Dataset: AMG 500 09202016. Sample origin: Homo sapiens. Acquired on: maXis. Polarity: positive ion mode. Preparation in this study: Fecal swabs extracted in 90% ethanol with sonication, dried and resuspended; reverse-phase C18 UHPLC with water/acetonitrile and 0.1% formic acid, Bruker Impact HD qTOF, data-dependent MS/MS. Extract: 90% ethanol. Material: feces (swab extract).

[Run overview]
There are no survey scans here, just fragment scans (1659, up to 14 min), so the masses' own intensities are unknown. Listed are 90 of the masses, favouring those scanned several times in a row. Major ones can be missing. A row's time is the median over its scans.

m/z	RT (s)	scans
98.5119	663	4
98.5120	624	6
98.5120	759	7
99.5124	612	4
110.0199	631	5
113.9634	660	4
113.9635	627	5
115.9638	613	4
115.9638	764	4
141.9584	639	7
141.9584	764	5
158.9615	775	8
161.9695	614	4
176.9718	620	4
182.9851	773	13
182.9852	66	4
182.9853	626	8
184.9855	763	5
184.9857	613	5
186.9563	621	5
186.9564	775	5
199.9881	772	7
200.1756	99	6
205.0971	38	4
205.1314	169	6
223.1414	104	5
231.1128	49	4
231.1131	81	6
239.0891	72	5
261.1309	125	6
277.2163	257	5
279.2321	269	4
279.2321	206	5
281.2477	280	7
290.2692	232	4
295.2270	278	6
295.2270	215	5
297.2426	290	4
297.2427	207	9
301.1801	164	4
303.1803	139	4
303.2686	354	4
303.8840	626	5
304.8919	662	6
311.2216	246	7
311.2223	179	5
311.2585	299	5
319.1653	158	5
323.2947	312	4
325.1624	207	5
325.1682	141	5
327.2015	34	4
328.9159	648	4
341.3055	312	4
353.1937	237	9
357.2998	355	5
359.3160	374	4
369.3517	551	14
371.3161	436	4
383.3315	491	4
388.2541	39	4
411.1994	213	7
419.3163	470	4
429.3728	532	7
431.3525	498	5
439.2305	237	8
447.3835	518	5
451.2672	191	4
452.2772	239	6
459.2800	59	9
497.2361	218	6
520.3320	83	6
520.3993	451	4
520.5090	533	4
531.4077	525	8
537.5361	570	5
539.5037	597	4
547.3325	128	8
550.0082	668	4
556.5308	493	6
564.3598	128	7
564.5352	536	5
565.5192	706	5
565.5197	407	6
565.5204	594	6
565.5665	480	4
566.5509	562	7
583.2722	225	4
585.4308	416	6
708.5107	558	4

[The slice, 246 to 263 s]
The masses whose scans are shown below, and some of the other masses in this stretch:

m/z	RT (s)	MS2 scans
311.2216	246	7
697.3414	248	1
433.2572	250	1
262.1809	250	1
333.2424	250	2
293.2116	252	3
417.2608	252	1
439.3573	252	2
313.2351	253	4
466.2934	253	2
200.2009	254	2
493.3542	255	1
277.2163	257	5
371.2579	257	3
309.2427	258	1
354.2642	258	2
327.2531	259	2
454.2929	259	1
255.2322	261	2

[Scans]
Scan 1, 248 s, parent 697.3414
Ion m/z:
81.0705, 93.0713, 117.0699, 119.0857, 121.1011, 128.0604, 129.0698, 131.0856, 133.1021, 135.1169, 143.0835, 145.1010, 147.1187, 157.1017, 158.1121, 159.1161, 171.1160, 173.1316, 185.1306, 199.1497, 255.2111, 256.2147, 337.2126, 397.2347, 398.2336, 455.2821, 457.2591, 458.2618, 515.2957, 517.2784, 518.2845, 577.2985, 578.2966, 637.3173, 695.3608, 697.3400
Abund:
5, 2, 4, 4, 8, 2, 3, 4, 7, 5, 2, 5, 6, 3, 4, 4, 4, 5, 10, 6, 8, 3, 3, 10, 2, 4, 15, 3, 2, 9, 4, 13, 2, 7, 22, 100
Precursor loses C6H12O6 to 517.2784. By mass alone: 173.1316 C13H17+, 171.1160 C13H15+, 159.1161 C12H15+, 145.1010 C11H13+, 135.1169 C10H15+, 131.0856 C10H11+, 129.0698 C10H9+, 121.1011 C9H13+, 119.0857 C9H11+, 117.0699 C9H9+.

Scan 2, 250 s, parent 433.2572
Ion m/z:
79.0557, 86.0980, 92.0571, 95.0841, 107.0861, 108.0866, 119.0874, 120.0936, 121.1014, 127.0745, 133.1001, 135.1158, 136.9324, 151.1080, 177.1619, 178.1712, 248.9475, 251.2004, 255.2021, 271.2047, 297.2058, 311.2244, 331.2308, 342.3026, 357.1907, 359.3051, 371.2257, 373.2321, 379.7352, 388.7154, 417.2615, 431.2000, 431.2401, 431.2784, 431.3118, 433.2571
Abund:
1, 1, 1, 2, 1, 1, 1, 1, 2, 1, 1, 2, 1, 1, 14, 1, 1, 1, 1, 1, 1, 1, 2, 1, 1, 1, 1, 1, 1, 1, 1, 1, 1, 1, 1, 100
Best ion formula, uncertain: C23H38NaO6+. This scan alone may not settle the call.
Annotated peaks: 107.0861 C8H11+ | 121.1014 C9H13+ | 127.0745 C7H11O2+ | 133.1001 C10H13+ | 135.1158 C10H15+ | 251.2004 C16H27O2+ | 271.2047 C19H27O+ | 297.2058 C17H29O4+ | 433.2571 C23H38NaO6+ (precursor)

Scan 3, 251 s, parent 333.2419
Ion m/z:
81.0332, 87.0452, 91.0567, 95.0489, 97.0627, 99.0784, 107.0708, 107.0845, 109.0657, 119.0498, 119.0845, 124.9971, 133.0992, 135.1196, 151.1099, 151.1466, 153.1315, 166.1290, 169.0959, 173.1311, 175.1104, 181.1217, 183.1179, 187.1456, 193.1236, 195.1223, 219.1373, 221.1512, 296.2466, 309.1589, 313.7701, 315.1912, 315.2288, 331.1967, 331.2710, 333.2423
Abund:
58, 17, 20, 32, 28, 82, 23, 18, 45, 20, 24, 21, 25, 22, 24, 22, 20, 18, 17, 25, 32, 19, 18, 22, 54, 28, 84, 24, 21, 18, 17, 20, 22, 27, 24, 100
Best ion formula, uncertain: C21H33O3+.

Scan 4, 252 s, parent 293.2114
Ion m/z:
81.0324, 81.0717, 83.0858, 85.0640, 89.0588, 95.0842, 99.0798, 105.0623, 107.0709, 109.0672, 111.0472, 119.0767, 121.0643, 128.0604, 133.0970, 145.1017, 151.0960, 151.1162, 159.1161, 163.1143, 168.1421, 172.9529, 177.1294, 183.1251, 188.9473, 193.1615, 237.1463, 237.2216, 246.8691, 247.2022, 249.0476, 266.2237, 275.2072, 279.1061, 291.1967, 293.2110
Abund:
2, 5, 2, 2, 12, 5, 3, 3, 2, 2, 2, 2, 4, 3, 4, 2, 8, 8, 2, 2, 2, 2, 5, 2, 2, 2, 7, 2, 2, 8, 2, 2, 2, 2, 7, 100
Best ion formula, uncertain: C18H29O3+.

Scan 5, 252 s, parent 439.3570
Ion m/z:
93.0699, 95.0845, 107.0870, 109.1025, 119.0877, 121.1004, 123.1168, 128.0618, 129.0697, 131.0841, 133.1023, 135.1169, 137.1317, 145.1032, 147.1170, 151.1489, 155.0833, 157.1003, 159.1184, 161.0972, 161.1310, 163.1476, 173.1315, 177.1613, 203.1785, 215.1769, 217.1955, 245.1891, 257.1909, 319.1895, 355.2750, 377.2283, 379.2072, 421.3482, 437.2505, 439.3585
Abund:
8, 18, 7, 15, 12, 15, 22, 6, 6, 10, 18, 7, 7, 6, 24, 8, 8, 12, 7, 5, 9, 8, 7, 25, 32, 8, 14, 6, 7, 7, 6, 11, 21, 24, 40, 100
Composition C30H47O2+; not identified further.

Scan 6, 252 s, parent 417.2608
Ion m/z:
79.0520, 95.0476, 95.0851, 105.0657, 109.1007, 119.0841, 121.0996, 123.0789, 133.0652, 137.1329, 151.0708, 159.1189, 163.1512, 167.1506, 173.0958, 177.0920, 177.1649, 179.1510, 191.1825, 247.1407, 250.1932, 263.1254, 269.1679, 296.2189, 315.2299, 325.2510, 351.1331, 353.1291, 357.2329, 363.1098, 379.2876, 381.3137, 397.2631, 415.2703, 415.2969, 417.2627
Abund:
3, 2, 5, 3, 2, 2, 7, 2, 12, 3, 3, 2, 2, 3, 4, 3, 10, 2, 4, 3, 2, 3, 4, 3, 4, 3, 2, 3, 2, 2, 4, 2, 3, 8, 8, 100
By mass alone: 109.1007 C8H13+, 105.0657 C3H9N2O2+, 95.0851 C7H11+.

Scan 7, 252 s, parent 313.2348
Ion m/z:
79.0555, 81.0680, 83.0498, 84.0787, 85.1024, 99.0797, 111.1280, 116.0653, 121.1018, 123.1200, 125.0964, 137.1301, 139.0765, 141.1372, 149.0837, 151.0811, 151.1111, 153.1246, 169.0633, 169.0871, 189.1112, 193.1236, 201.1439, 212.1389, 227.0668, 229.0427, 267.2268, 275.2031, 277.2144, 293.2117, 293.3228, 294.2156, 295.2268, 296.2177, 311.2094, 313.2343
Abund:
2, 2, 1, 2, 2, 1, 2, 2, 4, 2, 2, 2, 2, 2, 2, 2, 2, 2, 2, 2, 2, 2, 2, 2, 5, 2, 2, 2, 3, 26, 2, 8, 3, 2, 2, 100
Composition C16H34NaO4+; not identified further. This ion alone may not settle the call.

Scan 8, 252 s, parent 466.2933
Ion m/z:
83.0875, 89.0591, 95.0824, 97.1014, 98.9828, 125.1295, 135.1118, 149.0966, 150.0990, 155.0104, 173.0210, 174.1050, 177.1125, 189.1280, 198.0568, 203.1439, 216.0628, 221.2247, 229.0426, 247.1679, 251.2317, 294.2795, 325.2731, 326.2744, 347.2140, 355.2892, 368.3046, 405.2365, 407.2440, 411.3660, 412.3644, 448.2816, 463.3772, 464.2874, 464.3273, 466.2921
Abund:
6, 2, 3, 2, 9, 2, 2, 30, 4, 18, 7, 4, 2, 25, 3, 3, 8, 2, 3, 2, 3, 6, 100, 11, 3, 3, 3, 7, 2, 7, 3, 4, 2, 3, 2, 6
Level 3: LPE 17:1 | C22H44NO7P | [M+H]+.
Annotated peaks: 149.0966 C10H13O+ | 155.0104 C3H8O5P+ | 173.0210 C3H10O6P+ | 189.1280 C13H17O+ | 216.0628 C5H15NO6P+ | 294.2795 C19H36NO+ | 325.2731 C20H37O3+ | 448.2816 C22H43NO6P+

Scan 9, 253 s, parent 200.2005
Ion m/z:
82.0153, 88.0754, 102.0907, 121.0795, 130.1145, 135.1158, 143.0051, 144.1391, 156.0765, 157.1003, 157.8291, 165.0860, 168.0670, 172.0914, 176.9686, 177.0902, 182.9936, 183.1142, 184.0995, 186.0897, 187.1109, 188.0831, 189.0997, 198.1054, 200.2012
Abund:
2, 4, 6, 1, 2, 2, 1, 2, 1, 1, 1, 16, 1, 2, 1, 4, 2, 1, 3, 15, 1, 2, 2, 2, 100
Likely formula C12H25NO ([M+H]+, ion C12H26NO+).

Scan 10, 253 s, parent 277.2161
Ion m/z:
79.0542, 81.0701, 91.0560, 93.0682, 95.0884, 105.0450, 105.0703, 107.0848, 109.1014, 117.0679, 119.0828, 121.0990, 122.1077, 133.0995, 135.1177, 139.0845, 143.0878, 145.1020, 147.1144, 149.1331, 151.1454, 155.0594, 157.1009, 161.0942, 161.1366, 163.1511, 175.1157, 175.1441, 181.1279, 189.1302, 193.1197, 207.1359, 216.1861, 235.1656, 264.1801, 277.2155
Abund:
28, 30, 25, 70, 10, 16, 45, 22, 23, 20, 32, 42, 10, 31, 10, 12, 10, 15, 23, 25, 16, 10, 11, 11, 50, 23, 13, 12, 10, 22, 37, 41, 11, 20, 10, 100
Composition C18H29O2+; not identified further. Some main peaks are unassigned, so the spectrum may be mixed.

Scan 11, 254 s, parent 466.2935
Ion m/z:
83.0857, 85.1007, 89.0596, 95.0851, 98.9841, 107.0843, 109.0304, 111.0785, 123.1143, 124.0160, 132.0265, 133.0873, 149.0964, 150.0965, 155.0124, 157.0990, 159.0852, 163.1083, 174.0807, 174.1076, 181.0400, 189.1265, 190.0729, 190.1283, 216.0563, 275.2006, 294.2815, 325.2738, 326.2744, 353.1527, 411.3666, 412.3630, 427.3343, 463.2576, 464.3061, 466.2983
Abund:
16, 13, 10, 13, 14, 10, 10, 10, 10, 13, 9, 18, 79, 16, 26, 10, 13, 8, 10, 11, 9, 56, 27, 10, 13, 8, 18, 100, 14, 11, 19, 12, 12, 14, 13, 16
Level 3: LPE 17:1 | C22H44NO7P | [M+H]+.
Annotated peaks: 83.0857 C6H11+ | 85.1007 C6H13+ | 89.0596 C4H9O2+ | 95.0851 C7H11+ | 98.9841 H4O4P+ | 124.0160 C2H7NO3P+ | 149.0964 C10H13O+ | 189.1265 C13H17O+ | 325.2738 C20H37O3+

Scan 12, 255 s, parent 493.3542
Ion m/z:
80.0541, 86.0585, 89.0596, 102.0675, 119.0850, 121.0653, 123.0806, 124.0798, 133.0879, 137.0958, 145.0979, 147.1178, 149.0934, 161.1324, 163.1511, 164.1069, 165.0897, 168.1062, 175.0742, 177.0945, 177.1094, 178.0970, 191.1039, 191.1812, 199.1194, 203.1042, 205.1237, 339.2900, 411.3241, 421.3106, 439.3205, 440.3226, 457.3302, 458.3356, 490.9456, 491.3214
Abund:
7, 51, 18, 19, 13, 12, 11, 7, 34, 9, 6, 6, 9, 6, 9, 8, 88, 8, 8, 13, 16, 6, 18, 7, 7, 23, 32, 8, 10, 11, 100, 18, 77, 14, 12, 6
By mass alone: 164.1069 C10H14NO+, 161.1324 C12H17+, 137.0958 C9H13O+, 123.0806 C8H11O+, 119.0850 C9H11+, 89.0596 C4H9O2+. Commonly read as 89.0596 (polyethylene glycol unit), though other structures fit.

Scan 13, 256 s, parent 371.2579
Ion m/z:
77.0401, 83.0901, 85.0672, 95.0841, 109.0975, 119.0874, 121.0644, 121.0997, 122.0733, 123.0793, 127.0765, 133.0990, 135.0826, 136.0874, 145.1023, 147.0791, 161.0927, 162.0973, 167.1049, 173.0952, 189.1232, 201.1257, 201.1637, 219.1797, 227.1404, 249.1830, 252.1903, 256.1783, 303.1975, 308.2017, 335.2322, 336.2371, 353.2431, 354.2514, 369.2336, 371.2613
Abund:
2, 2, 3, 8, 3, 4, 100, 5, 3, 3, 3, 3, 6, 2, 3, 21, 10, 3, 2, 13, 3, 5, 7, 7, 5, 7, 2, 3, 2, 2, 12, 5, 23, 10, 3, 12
Composition C24H35O3+; not identified further. This scan alone may not settle the call.
Annotated peaks: 121.0644 C8H9O+ | 173.0952 C12H13O+ | 201.1637 C15H21+ | 371.2613 C24H35O3+ (precursor)

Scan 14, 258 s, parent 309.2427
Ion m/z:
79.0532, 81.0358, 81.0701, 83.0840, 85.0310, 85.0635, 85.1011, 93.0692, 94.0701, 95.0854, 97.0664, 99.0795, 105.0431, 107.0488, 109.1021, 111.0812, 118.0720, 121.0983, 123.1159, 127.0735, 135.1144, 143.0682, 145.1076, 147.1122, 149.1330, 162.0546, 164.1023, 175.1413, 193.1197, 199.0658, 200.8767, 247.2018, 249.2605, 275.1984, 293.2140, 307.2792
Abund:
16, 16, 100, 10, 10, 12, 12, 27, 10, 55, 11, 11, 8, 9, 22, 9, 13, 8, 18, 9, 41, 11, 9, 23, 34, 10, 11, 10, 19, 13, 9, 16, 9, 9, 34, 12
Composition C19H33O3+; not identified further.
Annotated peaks: 79.0532 C6H7+ | 81.0701 C6H9+ | 85.1011 C6H13+ | 93.0692 C7H9+ | 95.0854 C7H11+ | 99.0795 C6H11O+ | 107.0488 C7H7O+ | 111.0812 C7H11O+ | 123.1159 C9H15+ | 149.1330 C11H17+

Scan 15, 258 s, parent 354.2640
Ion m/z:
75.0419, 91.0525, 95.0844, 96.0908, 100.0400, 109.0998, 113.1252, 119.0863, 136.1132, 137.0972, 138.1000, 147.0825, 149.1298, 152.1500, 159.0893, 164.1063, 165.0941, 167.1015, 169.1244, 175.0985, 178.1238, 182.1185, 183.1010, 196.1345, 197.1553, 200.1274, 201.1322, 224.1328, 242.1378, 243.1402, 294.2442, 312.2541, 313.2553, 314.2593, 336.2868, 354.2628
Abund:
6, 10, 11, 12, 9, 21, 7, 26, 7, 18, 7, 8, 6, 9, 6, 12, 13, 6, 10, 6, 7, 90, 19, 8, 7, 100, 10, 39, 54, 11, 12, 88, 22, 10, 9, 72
Composition C20H36NO4+; not identified further. This scan alone may not settle the call.

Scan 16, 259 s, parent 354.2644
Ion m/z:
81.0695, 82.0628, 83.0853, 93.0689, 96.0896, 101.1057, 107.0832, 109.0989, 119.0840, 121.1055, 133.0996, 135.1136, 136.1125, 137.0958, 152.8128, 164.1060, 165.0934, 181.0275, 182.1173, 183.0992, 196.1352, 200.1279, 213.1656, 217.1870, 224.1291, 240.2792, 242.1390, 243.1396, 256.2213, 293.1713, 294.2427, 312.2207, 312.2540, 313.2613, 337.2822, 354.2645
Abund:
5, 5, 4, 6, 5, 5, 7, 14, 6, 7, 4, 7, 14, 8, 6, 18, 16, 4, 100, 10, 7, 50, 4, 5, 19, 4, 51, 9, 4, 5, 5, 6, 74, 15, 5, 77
Composition C20H36NO4+; not identified further.
Annotated peaks: 81.0695 C6H9+ | 93.0689 C7H9+ | 136.1125 C9H14N+ | 137.0958 C9H13O+ | 164.1060 C10H14NO+ | 182.1173 C10H16NO2+ | 200.1279 C10H18NO3+ | 242.1390 C12H20NO4+ | 294.2427 C18H32NO2+ | 312.2540 C18H34NO3+ | 354.2645 C20H36NO4+ (precursor)

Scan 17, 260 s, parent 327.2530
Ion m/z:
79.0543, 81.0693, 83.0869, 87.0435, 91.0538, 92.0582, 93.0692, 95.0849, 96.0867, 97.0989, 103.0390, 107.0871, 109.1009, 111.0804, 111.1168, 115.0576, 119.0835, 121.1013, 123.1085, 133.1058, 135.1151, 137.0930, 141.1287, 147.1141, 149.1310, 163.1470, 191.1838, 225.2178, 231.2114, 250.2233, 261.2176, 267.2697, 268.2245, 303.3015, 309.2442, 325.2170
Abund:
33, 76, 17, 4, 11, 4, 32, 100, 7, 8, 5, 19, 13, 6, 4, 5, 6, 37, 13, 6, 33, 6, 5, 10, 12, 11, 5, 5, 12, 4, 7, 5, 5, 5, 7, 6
Likely formula C19H34O4 ([M+H]+, ion C19H35O4+). Likely class: Fatty Acyls.
Annotated peaks: 79.0543 C6H7+ | 81.0693 C6H9+ | 87.0435 C4H7O2+ | 91.0538 C7H7+ | 93.0692 C7H9+ | 95.0849 C7H11+ | 103.0390 C4H7O3+ | 109.1009 C8H13+ | 111.0804 C7H11O+ | 111.1168 C8H15+ | 121.1013 C9H13+ | 163.1470 C12H19+ | 231.2114 C17H27+

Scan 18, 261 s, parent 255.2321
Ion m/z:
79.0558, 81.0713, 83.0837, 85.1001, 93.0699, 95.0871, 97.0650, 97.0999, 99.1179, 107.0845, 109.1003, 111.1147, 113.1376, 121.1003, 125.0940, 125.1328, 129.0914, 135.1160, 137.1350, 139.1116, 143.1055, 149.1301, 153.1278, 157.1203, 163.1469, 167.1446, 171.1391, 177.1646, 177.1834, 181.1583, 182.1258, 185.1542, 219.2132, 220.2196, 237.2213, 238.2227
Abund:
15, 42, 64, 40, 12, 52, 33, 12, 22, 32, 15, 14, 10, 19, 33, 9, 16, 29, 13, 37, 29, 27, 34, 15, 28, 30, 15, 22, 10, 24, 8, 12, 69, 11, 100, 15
Composition C16H31O2+; not identified further.

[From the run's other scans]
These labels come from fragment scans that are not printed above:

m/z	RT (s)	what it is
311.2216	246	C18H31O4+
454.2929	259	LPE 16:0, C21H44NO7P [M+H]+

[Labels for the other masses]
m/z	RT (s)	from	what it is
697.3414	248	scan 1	unlabelled
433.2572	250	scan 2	tentatively C23H38NaO6+
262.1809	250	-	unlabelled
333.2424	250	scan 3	tentatively C21H33O3+
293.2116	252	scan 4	tentatively C18H29O3+
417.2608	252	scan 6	unlabelled
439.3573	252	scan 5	probably C30H47O2+
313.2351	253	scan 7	probably C16H34NaO4+
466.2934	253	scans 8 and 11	LPE 17:1, C22H44NO7P [M+H]+
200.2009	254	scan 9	probably C12H25NO [M+H]+
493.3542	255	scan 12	unlabelled
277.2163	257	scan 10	probably C18H29O2+ (the spectrum may be mixed)
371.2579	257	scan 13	probably C24H35O3+
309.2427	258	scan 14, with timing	probably [M+H-H2O]+ of the molecule that gives 327.2531 (C19H34O4)
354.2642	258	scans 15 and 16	probably C20H36NO4+
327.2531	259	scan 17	probably C19H34O4 [M+H]+
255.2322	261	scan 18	probably C16H31O2+

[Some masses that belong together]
- At 259 s, 2 masses probably come from one molecule, C19H34O4: 327.2531 [M+H]+ and 309.2427 [M+H-H2O]+.